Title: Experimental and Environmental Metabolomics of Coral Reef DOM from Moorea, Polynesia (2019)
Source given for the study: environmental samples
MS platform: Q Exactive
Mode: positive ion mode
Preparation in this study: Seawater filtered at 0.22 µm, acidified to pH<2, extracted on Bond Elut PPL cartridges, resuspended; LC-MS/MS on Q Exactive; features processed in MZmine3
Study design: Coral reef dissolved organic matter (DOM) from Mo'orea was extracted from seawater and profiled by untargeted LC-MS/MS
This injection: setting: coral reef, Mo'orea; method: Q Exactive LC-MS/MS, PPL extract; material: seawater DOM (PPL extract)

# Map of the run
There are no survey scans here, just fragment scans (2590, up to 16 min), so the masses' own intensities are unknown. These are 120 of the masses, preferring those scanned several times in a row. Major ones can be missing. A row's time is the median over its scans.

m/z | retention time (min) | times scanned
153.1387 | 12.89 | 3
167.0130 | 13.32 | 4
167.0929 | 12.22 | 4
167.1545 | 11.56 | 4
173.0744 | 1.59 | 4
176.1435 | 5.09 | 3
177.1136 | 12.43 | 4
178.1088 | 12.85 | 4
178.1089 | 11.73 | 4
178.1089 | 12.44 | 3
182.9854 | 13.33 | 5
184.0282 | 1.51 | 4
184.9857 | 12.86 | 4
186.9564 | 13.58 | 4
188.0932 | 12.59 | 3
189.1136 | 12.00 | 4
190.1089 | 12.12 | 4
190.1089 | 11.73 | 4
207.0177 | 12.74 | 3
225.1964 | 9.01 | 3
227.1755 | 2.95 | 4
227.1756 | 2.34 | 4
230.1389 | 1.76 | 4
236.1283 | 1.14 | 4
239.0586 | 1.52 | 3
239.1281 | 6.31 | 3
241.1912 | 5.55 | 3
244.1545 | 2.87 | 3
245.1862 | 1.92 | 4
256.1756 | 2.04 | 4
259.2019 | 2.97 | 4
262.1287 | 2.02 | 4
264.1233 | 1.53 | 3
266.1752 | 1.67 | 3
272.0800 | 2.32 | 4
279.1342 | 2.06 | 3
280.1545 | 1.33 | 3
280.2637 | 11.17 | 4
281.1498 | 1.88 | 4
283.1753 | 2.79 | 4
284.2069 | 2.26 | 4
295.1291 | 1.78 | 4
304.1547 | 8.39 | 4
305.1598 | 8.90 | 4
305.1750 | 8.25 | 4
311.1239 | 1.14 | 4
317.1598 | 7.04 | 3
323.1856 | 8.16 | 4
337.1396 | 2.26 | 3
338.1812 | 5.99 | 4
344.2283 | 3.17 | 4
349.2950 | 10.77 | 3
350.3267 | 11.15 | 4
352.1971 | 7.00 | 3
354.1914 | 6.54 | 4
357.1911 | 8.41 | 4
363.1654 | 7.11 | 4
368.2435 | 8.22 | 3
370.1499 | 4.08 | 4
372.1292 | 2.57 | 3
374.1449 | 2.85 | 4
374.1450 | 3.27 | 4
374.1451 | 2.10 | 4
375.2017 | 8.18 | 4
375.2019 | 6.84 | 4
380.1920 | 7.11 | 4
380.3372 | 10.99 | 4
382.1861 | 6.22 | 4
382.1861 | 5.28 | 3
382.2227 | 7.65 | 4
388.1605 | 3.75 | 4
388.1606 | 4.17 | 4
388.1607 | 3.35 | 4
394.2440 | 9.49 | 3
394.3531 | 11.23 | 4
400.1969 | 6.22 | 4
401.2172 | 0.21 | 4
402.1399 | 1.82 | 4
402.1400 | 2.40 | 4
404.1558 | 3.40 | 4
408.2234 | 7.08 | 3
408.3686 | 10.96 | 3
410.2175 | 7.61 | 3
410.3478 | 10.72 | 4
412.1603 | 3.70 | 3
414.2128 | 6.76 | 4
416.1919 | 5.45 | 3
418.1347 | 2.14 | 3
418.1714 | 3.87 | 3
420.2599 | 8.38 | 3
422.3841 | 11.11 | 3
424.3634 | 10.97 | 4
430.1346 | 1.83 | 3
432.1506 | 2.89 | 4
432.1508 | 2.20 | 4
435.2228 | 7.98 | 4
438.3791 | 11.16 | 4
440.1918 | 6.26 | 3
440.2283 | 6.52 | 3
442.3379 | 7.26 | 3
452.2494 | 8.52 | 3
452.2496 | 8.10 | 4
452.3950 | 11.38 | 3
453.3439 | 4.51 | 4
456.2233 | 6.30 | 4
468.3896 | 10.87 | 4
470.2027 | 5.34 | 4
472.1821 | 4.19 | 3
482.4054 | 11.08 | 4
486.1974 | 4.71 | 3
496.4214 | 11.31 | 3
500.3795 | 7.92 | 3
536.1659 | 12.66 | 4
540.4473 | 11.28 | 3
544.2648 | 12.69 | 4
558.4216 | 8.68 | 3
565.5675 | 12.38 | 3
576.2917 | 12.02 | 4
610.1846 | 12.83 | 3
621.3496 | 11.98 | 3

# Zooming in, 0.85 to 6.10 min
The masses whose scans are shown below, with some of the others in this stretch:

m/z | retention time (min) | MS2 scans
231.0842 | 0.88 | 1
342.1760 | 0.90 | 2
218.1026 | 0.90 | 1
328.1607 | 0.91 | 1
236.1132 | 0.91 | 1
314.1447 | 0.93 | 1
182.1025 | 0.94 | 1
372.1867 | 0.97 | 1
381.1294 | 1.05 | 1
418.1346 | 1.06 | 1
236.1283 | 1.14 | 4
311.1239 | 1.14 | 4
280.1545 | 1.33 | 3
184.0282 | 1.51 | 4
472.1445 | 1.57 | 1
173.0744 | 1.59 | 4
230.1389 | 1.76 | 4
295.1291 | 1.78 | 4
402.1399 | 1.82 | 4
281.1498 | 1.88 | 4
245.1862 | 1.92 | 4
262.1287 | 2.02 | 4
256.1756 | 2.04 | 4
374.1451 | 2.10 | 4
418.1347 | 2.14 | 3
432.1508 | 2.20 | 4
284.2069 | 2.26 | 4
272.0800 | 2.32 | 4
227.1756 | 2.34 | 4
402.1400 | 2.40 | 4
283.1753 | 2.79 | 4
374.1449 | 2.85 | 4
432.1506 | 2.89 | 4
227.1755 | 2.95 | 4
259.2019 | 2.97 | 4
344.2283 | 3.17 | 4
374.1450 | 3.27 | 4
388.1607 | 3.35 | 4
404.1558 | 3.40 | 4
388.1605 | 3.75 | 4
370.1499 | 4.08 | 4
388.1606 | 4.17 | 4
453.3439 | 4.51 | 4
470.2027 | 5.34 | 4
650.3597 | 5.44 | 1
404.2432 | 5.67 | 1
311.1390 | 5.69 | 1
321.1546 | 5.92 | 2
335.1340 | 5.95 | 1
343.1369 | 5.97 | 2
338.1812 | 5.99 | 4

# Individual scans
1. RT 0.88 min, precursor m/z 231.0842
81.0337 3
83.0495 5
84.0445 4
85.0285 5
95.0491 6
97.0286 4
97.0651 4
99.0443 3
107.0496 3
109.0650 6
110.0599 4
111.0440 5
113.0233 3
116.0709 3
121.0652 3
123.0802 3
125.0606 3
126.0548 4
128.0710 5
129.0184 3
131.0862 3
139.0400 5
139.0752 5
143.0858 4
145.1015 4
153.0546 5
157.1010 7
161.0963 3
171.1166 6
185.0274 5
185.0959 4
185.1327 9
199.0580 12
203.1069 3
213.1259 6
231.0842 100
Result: Composition C8H16NaO6+; not identified further. Confidence 0.91.
Assigned peaks:
- 81.0337 C5H5O+
- 83.0495 C5H7O+
- 85.0285 C4H5O2+
- 95.0491 C6H7O+
- 97.0286 C5H5O2+
- 97.0651 C6H9O+
- 99.0443 C5H7O2+
- 107.0496 C7H7O+
- 109.0650 C7H9O+
- 111.0440 C6H7O2+
- 113.0233 C5H5O3+
- 121.0652 C8H9O+
- 123.0802 C8H11O+
- 125.0606 C7H9O2+
- 129.0184 C5H5O4+
- 139.0400 C7H7O3+
- 139.0752 C8H11O2+
- 153.0546 C8H9O3+
- 199.0580 C7H12NaO5+ loss of CH4O
- 231.0842 precursor

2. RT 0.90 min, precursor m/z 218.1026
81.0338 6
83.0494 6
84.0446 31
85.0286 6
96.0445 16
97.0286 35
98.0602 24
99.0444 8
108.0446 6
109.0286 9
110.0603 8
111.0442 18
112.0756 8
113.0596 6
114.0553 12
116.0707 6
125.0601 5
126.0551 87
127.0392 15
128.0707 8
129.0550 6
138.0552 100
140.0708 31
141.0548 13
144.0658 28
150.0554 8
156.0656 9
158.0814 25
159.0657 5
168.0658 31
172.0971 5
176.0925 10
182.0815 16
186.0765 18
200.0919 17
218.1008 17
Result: Composition C9H16NO5+; not identified further. Confidence 1.00.
Assigned peaks:
- 81.0338 C5H5O+
- 83.0494 C5H7O+
- 84.0446 C4H6NO+
- 85.0286 C4H5O2+
- 96.0445 C5H6NO+
- 97.0286 C5H5O2+
- 98.0602 C5H8NO+
- 99.0444 C5H7O2+
- 108.0446 C6H6NO+
- 109.0286 C6H5O2+
- 110.0603 C6H8NO+
- 111.0442 C6H7O2+
- 112.0756 C6H10NO+
- 113.0596 C6H9O2+
- 114.0553 C5H8NO2+
- 116.0707 C5H10NO2+
- 125.0601 C7H9O2+ loss of C2H7NO3
- 126.0551 C6H8NO2+ loss of C3H8O3
- 127.0392 C6H7O3+ loss of C3H9NO2
- 128.0707 C6H10NO2+ loss of C3H6O3
- 129.0550 C6H9O3+ loss of C3H7NO2
- 138.0552 C7H8NO2+
- 140.0708 C7H10NO2+ loss of C2H6O3
- 141.0548 C7H9O3+ loss of C2H7NO2
- 144.0658 C6H10NO3+ loss of C3H6O2
- 150.0554 C8H8NO2+
- 156.0656 C7H10NO3+ loss of C2H6O2
- 158.0814 C7H12NO3+ loss of C2H4O2
- 159.0657 C7H11O4+ loss of C2H5NO
- 168.0658 C8H10NO3+
- 172.0971 C8H14NO3+ loss of CH2O2
- 176.0925 C7H14NO4+ loss of C2H2O
- 182.0815 C9H12NO3+ loss of 2 H2O
- 186.0765 C8H12NO4+ loss of CH4O
- 200.0919 C9H14NO4+ loss of H2O
- 218.1008 precursor

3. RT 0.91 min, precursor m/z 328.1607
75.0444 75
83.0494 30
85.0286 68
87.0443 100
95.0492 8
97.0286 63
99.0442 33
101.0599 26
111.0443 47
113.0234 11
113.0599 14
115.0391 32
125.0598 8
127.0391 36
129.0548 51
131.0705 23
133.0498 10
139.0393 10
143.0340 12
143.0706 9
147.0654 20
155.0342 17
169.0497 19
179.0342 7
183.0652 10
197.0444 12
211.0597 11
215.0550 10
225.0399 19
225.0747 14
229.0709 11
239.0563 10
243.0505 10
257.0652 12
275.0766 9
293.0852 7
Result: Likely formula C12H22O9 ([M+NH4]+, ion C12H26NO9+). Confidence 0.94. Likely class: Organooxygen compounds.
Assigned peaks:
- 75.0444 C3H7O2+
- 83.0494 C5H7O+
- 85.0286 C4H5O2+
- 87.0443 C4H7O2+
- 95.0492 C6H7O+
- 97.0286 C5H5O2+
- 99.0442 C5H7O2+
- 101.0599 C5H9O2+
- 111.0443 C6H7O2+
- 113.0234 C5H5O3+
- 113.0599 C6H9O2+
- 115.0391 C5H7O3+
- 125.0598 C7H9O2+
- 127.0391 C6H7O3+
- 129.0548 C6H9O3+
- 131.0705 C6H11O3+
- 133.0498 C5H9O4+
- 139.0393 C7H7O3+
- 143.0340 C6H7O4+
- 143.0706 C7H11O3+
- 147.0654 C6H11O4+
- 155.0342 C7H7O4+
- 169.0497 C8H9O4+
- 179.0342 C9H7O4+
- 183.0652 C9H11O4+
- 197.0444 C9H9O5+
- 211.0597 C10H11O5+
- 215.0550 C9H11O6+
- 229.0709 C10H13O6+

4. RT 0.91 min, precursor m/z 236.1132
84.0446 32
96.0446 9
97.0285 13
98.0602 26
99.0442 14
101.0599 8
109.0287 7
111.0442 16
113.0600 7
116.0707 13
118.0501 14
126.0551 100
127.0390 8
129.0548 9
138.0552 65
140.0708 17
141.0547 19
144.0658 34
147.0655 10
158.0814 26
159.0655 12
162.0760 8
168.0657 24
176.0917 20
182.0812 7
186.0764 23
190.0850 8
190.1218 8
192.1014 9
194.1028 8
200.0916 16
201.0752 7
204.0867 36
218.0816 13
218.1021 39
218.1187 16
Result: [M+H]+ of C9H17NO6; probably Methyl 2-acetamido-2-deoxy-glucopyranoside, COC1OC(CO)C(O)C(O)C1NC(C)=O or a near isomer. Confidence 0.75. Likely class: Organooxygen compounds.
Assigned peaks:
- 84.0446 C4H6NO+
- 96.0446 C5H6NO+
- 97.0285 C5H5O2+
- 98.0602 C5H8NO+
- 99.0442 C5H7O2+
- 101.0599 C5H9O2+
- 109.0287 C6H5O2+
- 111.0442 C6H7O2+
- 113.0600 C6H9O2+
- 116.0707 C5H10NO2+
- 118.0501 C4H8NO3+
- 126.0551 C6H8NO2+
- 127.0390 C6H7O3+
- 129.0548 C6H9O3+
- 138.0552 C7H8NO2+
- 140.0708 C7H10NO2+
- 141.0547 C7H9O3+
- 144.0658 C6H10NO3+ loss of C3H8O3
- 147.0655 C6H11O4+ loss of C3H7NO2
- 158.0814 C7H12NO3+ loss of C2H6O3
- 159.0655 C7H11O4+ loss of C2H7NO2
- 162.0760 C6H12NO4+ loss of C3H6O2
- 168.0657 C8H10NO3+
- 176.0917 C7H14NO4+ loss of C2H4O2
- 182.0812 C9H12NO3+ loss of 3 H2O
- 186.0764 C8H12NO4+
- 194.1028 C7H16NO5+ loss of C2H2O
- 200.0916 C9H14NO4+ loss of 2 H2O
- 201.0752 C9H13O5+ loss of H2O + NH3
- 204.0867 C8H14NO5+ loss of CH4O
- 218.1021 C9H16NO5+ loss of H2O

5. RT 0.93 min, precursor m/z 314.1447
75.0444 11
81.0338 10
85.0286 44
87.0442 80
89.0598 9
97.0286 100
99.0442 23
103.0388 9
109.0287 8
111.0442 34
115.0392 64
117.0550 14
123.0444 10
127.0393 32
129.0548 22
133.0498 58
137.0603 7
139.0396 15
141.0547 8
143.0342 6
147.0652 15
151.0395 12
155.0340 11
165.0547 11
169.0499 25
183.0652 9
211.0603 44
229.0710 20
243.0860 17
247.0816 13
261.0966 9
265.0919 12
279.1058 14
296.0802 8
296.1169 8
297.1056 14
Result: Likely formula C11H20O9 ([M+NH4]+, ion C11H24NO9+). Confidence 0.97. Likely class: Organooxygen compounds.
Assigned peaks:
- 75.0444 C3H7O2+
- 81.0338 C5H5O+
- 85.0286 C4H5O2+
- 87.0442 C4H7O2+
- 89.0598 C4H9O2+
- 97.0286 C5H5O2+
- 99.0442 C5H7O2+
- 103.0388 C4H7O3+
- 109.0287 C6H5O2+
- 111.0442 C6H7O2+
- 115.0392 C5H7O3+
- 117.0550 C5H9O3+
- 123.0444 C7H7O2+
- 127.0393 C6H7O3+
- 129.0548 C6H9O3+
- 133.0498 C5H9O4+
- 137.0603 C8H9O2+
- 139.0396 C7H7O3+
- 141.0547 C7H9O3+
- 143.0342 C6H7O4+
- 147.0652 C6H11O4+
- 151.0395 C8H7O3+
- 155.0340 C7H7O4+
- 165.0547 C9H9O3+
- 169.0499 C8H9O4+
- 183.0652 C9H11O4+
- 211.0603 C10H11O5+
- 229.0710 C10H13O6+
- 243.0860 C11H15O6+
- 247.0816 C10H15O7+
- 261.0966 C11H17O7+ loss of 2 H2O + NH3
- 265.0919 C10H17O8+

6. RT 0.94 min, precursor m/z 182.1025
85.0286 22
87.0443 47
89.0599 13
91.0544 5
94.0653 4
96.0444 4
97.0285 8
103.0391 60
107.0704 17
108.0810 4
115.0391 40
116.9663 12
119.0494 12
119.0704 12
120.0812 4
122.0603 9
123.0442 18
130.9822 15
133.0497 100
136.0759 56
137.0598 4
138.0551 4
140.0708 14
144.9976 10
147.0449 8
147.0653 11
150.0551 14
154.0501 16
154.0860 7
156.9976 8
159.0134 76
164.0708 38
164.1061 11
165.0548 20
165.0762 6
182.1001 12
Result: Likely formula C6H12O5 ([M+NH4]+, ion C6H16NO5+). Confidence 0.95.
Assigned peaks:
- 85.0286 C4H5O2+
- 87.0443 C4H7O2+
- 89.0599 C4H9O2+ loss of C2H7NO3
- 97.0285 C5H5O2+
- 103.0391 C4H7O3+
- 107.0704 C4H11O3+ loss of C2H5NO2
- 115.0391 C5H7O3+
- 119.0704 C5H11O3+ loss of CH5NO2
- 133.0497 C5H9O4+
- 147.0653 C6H11O4+ loss of H2O + NH3

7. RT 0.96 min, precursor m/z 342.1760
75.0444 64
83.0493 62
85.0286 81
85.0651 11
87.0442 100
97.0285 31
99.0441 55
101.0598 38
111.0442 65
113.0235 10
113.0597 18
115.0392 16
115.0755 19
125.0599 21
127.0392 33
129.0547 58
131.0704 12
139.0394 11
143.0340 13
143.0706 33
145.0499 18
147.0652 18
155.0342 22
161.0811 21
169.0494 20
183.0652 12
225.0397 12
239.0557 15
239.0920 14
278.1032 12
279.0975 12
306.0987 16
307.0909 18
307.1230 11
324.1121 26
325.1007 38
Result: Likely formula C13H24O9 ([M+NH4]+, ion C13H28NO9+). Confidence 0.91. Likely class: Organooxygen compounds.
Assigned peaks:
- 75.0444 C3H7O2+
- 83.0493 C5H7O+
- 85.0286 C4H5O2+
- 85.0651 C5H9O+
- 87.0442 C4H7O2+
- 97.0285 C5H5O2+
- 99.0441 C5H7O2+
- 101.0598 C5H9O2+
- 111.0442 C6H7O2+
- 113.0235 C5H5O3+
- 113.0597 C6H9O2+
- 115.0392 C5H7O3+
- 115.0755 C6H11O2+
- 125.0599 C7H9O2+
- 127.0392 C6H7O3+
- 129.0547 C6H9O3+
- 131.0704 C6H11O3+
- 139.0394 C7H7O3+
- 143.0340 C6H7O4+
- 143.0706 C7H11O3+
- 145.0499 C6H9O4+
- 147.0652 C6H11O4+
- 155.0342 C7H7O4+
- 161.0811 C7H13O4+
- 169.0494 C8H9O4+
- 183.0652 C9H11O4+
- 239.0920 C12H15O5+

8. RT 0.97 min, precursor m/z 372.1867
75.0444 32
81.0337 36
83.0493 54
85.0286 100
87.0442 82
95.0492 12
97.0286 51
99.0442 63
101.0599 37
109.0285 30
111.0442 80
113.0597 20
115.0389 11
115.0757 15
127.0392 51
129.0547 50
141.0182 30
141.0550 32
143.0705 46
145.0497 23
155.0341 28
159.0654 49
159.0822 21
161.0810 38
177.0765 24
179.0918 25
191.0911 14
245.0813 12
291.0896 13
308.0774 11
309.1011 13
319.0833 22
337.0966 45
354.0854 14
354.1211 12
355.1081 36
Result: Likely formula C14H26O10 ([M+NH4]+, ion C14H30NO10+). Confidence 0.97. Likely class: Organooxygen compounds.
Assigned peaks:
- 75.0444 C3H7O2+
- 81.0337 C5H5O+
- 83.0493 C5H7O+
- 85.0286 C4H5O2+
- 87.0442 C4H7O2+
- 95.0492 C6H7O+
- 97.0286 C5H5O2+
- 99.0442 C5H7O2+
- 101.0599 C5H9O2+
- 109.0285 C6H5O2+
- 111.0442 C6H7O2+
- 113.0597 C6H9O2+
- 115.0389 C5H7O3+
- 115.0757 C6H11O2+
- 127.0392 C6H7O3+
- 129.0547 C6H9O3+
- 141.0182 C6H5O4+
- 141.0550 C7H9O3+
- 143.0705 C7H11O3+
- 145.0497 C6H9O4+
- 155.0341 C7H7O4+
- 159.0654 C7H11O4+
- 161.0810 C7H13O4+
- 177.0765 C7H13O5+
- 179.0918 C7H15O5+
- 191.0911 C8H15O5+

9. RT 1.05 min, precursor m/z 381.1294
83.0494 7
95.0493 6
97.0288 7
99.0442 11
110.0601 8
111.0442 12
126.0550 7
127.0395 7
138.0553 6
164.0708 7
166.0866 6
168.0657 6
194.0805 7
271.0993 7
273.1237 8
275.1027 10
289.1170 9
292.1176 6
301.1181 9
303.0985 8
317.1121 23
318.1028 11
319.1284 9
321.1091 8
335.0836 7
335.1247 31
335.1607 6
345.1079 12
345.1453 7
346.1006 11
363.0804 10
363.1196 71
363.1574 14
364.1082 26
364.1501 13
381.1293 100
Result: Composition C17H21N2O8+; not identified further. Confidence 0.91.
Assigned peaks:
- 83.0494 C5H7O+
- 95.0493 C6H7O+
- 97.0288 C5H5O2+
- 99.0442 C5H7O2+
- 110.0601 C6H8NO+
- 111.0442 C6H7O2+
- 126.0550 C6H8NO2+
- 127.0395 C6H7O3+
- 138.0553 C7H8NO2+
- 164.0708 C9H10NO2+
- 166.0866 C9H12NO2+
- 168.0657 C8H10NO3+
- 194.0805 C10H12NO3+
- 273.1237 C15H17N2O3+
- 275.1027 C14H15N2O4+
- 292.1176 C15H18NO5+ loss of C2H3NO3
- 301.1181 C16H17N2O4+ loss of CH4O4
- 303.0985 C15H15N2O5+ loss of C2H6O3
- 319.1284 C16H19N2O5+ loss of CH2O3
- 321.1091 C15H17N2O6+ loss of C2H4O2
- 335.1247 C16H19N2O6+ loss of CH2O2
- 345.1079 C17H17N2O6+ loss of 2 H2O
- 363.1196 C17H19N2O7+ loss of H2O
- 381.1293 precursor

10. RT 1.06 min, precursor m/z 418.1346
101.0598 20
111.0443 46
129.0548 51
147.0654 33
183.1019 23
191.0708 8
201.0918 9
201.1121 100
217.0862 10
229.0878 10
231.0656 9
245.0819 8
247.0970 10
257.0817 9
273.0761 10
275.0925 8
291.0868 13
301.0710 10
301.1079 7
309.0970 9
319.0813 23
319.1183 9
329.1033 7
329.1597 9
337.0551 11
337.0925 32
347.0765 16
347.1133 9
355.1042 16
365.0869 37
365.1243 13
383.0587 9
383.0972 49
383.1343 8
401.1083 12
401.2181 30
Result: Likely formula C17H20O11 ([M+NH4]+, ion C17H24NO11+). Confidence 0.89.
Assigned peaks:
- 101.0598 C5H9O2+
- 111.0443 C6H7O2+
- 129.0548 C6H9O3+
- 147.0654 C6H11O4+
- 183.1019 C10H15O3+
- 191.0708 C11H11O3+
- 201.0918 C13H13O2+
- 201.1121 C10H17O4+
- 217.0862 C13H13O3+
- 245.0819 C14H13O4+
- 247.0970 C14H15O4+
- 257.0817 C15H13O4+
- 273.0761 C15H13O5+
- 275.0925 C15H15O5+
- 291.0868 C15H15O6+
- 301.0710 C16H13O6+
- 309.0970 C15H17O7+
- 319.0813 C16H15O7+
- 337.0551 C15H13O9+
- 337.0925 C16H17O8+
- 347.0765 C17H15O8+
- 365.0869 C17H17O9+ loss of 2 H2O + NH3
- 383.0972 C17H19O10+ loss of H2O + NH3
- 401.1083 C17H21O11+ loss of NH3

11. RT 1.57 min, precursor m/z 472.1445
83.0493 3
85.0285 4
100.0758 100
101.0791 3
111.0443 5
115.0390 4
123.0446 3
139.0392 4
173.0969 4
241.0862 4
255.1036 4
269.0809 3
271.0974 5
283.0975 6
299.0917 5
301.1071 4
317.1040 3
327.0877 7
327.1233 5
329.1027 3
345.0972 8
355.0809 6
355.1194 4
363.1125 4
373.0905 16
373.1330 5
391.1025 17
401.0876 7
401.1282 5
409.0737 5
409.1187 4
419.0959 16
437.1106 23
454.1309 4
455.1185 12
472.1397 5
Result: Composition C20H26NO12+; not identified further. Confidence 0.97.
Assigned peaks:
- 111.0443 C6H7O2+
- 115.0390 C5H7O3+
- 173.0969 C12H13O+
- 271.0974 C16H15O4+
- 283.0975 C17H15O4+
- 299.0917 C17H15O5+
- 327.0877 C18H15O6+
- 327.1233 C19H19O5+
- 345.0972 C18H17O7+
- 355.0809 C19H15O7+
- 391.1025 C19H19O9+
- 401.0876 C20H17O9+
- 455.1185 C20H23O12+ loss of NH3

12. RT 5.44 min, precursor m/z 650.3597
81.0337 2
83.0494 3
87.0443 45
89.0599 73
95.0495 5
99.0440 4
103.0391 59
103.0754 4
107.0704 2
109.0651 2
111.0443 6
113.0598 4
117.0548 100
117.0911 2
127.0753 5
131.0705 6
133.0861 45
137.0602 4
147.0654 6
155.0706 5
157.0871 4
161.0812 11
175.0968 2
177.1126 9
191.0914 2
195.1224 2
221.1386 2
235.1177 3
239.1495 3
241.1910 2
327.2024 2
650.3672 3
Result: Likely formula C27H52O16 ([M+NH4]+, ion C27H56NO16+). Confidence 0.94. Likely class: Carboxylic acids and derivatives.
Assigned peaks:
- 87.0443 C4H7O2+
- 89.0599 C4H9O2+
- 95.0495 C6H7O+
- 103.0391 C4H7O3+
- 103.0754 C5H11O2+
- 111.0443 C6H7O2+
- 113.0598 C6H9O2+
- 117.0548 C5H9O3+
- 127.0753 C7H11O2+
- 131.0705 C6H11O3+
- 133.0861 C6H13O3+
- 147.0654 C6H11O4+
- 155.0706 C8H11O3+
- 161.0812 C7H13O4+
- 177.1126 C8H17O4+
- 650.3672 precursor

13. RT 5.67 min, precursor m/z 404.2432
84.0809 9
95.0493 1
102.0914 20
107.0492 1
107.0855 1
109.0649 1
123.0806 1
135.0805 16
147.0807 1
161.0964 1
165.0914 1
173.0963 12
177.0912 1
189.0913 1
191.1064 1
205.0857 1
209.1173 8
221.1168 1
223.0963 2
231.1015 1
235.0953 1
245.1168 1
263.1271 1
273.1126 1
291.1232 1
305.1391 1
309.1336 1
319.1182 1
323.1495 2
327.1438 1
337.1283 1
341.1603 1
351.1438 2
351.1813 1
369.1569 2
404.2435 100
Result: Likely formula C23H33NO5 ([M+H]+, ion C23H34NO5+). Confidence 0.94. Likely class: Benzene and substituted derivatives.
Assigned peaks:
- 84.0809 C5H10N+
- 95.0493 C6H7O+
- 102.0914 C5H12NO+
- 107.0492 C7H7O+
- 109.0649 C7H9O+
- 123.0806 C8H11O+
- 135.0805 C9H11O+
- 147.0807 C10H11O+
- 161.0964 C11H13O+
- 165.0914 C10H13O2+
- 173.0963 C12H13O+
- 177.0912 C11H13O2+
- 209.1173 C12H17O3+
- 223.0963 C12H15O4+
- 231.1015 C14H15O3+
- 245.1168 C15H17O3+
- 263.1271 C15H19O4+
- 291.1232 C16H19O5+
- 305.1391 C17H21O5+ loss of C6H13N
- 404.2435 precursor
Ranked candidates for C23H33NO5 [M+H]+:
- CN(C)CC(O)COc1ccc(C(C)(C)c2ccc(OCC(O)CO)cc2)cc1 (in silico), p=10%
- CCNCC(O)COc1ccc(C(C)(C)c2ccc(OCC(O)CO)cc2)cc1 (in silico), p=9%
- none of these, p=81%

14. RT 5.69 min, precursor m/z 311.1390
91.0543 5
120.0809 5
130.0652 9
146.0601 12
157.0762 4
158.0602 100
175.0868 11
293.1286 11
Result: Likely formula C18H18N2O3 ([M+H]+, ion C18H19N2O3+). Confidence 0.98.
Assigned peaks:
- 91.0543 C7H7+
- 120.0809 C8H10N+
- 130.0652 C9H8N+
- 146.0601 C9H8NO+
- 158.0602 C10H8NO+
- 175.0868 C10H11N2O+
- 293.1286 C18H17N2O2+ loss of H2O
Ranked candidates for C18H18N2O3 [M+H]+:
- O=C(Cc1ccccc1)NCCC1(O)C(=O)Nc2ccccc21 (in silico), p=14%
- none of these, p=86%

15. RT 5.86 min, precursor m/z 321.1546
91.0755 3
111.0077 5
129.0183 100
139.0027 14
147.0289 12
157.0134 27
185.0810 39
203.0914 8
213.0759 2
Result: Likely formula C14H24O8 ([M+H]+, ion C14H25O8+). Confidence 1.00. Likely class: Carboxylic acids and derivatives.
Assigned peaks:
- 111.0077 C5H3O3+
- 129.0183 C5H5O4+
- 147.0289 C5H7O5+
- 157.0134 C6H5O5+
- 185.0810 C9H13O4+
- 203.0914 C9H15O5+

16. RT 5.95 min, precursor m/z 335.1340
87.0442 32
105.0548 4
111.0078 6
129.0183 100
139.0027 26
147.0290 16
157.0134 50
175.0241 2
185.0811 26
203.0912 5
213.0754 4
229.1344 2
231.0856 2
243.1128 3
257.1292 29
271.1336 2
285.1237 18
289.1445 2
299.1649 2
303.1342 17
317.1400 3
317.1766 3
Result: Likely formula C14H22O9 ([M+H]+, ion C14H23O9+). Confidence 0.98. Likely class: Carboxylic acids and derivatives.
Assigned peaks:
- 87.0442 C4H7O2+
- 111.0078 C5H3O3+
- 129.0183 C5H5O4+
- 147.0290 C5H7O5+
- 157.0134 C6H5O5+
- 185.0811 C9H13O4+
- 203.0912 C9H15O5+

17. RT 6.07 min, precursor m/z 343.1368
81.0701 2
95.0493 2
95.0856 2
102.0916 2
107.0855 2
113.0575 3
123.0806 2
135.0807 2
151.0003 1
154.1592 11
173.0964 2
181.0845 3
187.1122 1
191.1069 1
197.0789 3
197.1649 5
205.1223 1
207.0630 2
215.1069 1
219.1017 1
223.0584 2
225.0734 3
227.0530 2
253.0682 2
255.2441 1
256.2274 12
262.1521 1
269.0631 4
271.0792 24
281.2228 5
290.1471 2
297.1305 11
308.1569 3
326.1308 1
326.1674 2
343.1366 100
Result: This mass peaks at the same time as that of scan 15, and together they fit one molecule, C14H24O8, as [M+H]+ there and [M+Na]+ here. That would make the ion C14H24NaO8+.
Assigned peaks:
- 81.0701 C6H9+
- 95.0493 C6H7O+
- 95.0856 C7H11+
- 107.0855 C8H11+
- 113.0575 C4H10NaO2+
- 123.0806 C8H11O+
- 135.0807 C9H11O+
- 151.0003 C5H4NaO4+
- 173.0964 C12H13O+
- 181.0845 C8H14NaO3+
- 187.1122 C13H15O+
- 191.1069 C12H15O2+
- 197.0789 C8H14NaO4+
- 205.1223 C13H17O2+
- 207.0630 C9H12NaO4+
- 219.1017 C13H15O3+
- 223.0584 C9H12NaO5+
- 225.0734 C9H14NaO5+
- 227.0530 C8H12NaO6+
- 253.0682 C10H14NaO6+ loss of C4H10O2
- 269.0631 C10H14NaO7+ loss of C4H10O
- 271.0792 C10H16NaO7+ loss of C4H8O
- 297.1305 C13H22NaO6+ loss of CH2O2
- 343.1366 precursor

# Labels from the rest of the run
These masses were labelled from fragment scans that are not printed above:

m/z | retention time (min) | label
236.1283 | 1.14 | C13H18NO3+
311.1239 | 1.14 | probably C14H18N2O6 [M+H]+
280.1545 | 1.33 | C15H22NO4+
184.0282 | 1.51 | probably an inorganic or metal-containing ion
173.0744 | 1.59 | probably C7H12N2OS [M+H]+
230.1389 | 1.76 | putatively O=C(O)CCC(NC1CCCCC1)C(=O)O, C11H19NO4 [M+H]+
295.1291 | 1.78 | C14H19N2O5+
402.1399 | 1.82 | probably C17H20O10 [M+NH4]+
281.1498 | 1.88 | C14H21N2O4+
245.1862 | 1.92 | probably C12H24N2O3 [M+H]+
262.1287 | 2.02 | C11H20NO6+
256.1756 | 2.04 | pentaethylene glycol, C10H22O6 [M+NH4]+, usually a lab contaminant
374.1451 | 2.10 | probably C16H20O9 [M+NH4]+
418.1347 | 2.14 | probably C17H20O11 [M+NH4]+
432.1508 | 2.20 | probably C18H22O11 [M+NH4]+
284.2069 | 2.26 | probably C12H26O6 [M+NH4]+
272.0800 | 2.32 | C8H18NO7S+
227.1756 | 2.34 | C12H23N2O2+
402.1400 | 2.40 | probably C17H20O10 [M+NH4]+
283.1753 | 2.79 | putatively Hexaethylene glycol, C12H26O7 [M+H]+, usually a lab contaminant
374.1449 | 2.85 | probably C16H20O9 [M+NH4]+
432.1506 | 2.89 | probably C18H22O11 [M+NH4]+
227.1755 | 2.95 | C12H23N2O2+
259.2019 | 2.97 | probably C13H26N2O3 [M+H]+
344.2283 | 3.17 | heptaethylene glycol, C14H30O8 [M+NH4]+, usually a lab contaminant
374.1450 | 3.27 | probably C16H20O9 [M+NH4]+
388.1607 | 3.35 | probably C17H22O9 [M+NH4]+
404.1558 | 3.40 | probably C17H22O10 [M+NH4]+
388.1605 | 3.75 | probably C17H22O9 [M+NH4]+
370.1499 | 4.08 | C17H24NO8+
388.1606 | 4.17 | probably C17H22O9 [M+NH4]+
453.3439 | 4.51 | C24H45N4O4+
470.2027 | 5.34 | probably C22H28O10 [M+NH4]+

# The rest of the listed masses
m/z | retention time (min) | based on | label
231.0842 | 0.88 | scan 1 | C8H16NaO6+
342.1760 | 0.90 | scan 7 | probably C13H24O9 [M+NH4]+
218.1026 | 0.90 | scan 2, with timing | probably [M+H-H2O]+ of the molecule that gives 236.1132 (likely Methyl 2-acetamido-2-deoxy-glucopyranoside or an isomer)
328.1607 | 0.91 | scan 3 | probably C12H22O9 [M+NH4]+
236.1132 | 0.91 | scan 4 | likely Methyl 2-acetamido-2-deoxy-glucopyranoside or an isomer, C9H17NO6 [M+H]+
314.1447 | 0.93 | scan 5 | probably C11H20O9 [M+NH4]+
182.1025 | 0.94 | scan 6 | probably C6H12O5 [M+NH4]+
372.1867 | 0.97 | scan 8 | probably C14H26O10 [M+NH4]+
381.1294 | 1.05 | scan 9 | C17H21N2O8+
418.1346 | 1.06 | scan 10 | probably C17H20O11 [M+NH4]+
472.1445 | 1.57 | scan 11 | C20H26NO12+
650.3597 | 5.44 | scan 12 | probably C27H52O16 [M+NH4]+, in a PEG-type series, so probably a contaminant
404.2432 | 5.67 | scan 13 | probably C23H33NO5 [M+H]+
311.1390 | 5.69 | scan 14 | probably C18H18N2O3 [M+H]+
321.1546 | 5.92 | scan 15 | probably C14H24O8 [M+H]+
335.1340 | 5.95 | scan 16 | probably C14H22O9 [M+H]+
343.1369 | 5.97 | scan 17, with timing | probably [M+Na]+ of the molecule that gives 321.1546 (C14H24O8)
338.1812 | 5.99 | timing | probably [M+NH4]+ of the molecule that gives 321.1546 (C14H24O8)

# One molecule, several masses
- At 0.91 min, 2 masses probably come from one molecule, likely Methyl 2-acetamido-2-deoxy-glucopyranoside or an isomer (C9H17NO6): 236.1132 [M+H]+ and 218.1026 [M+H-H2O]+.
- At 5.92 min, 3 masses probably come from one molecule, C14H24O8: 321.1546 [M+H]+, 343.1369 [M+Na]+ and 338.1812 [M+NH4]+.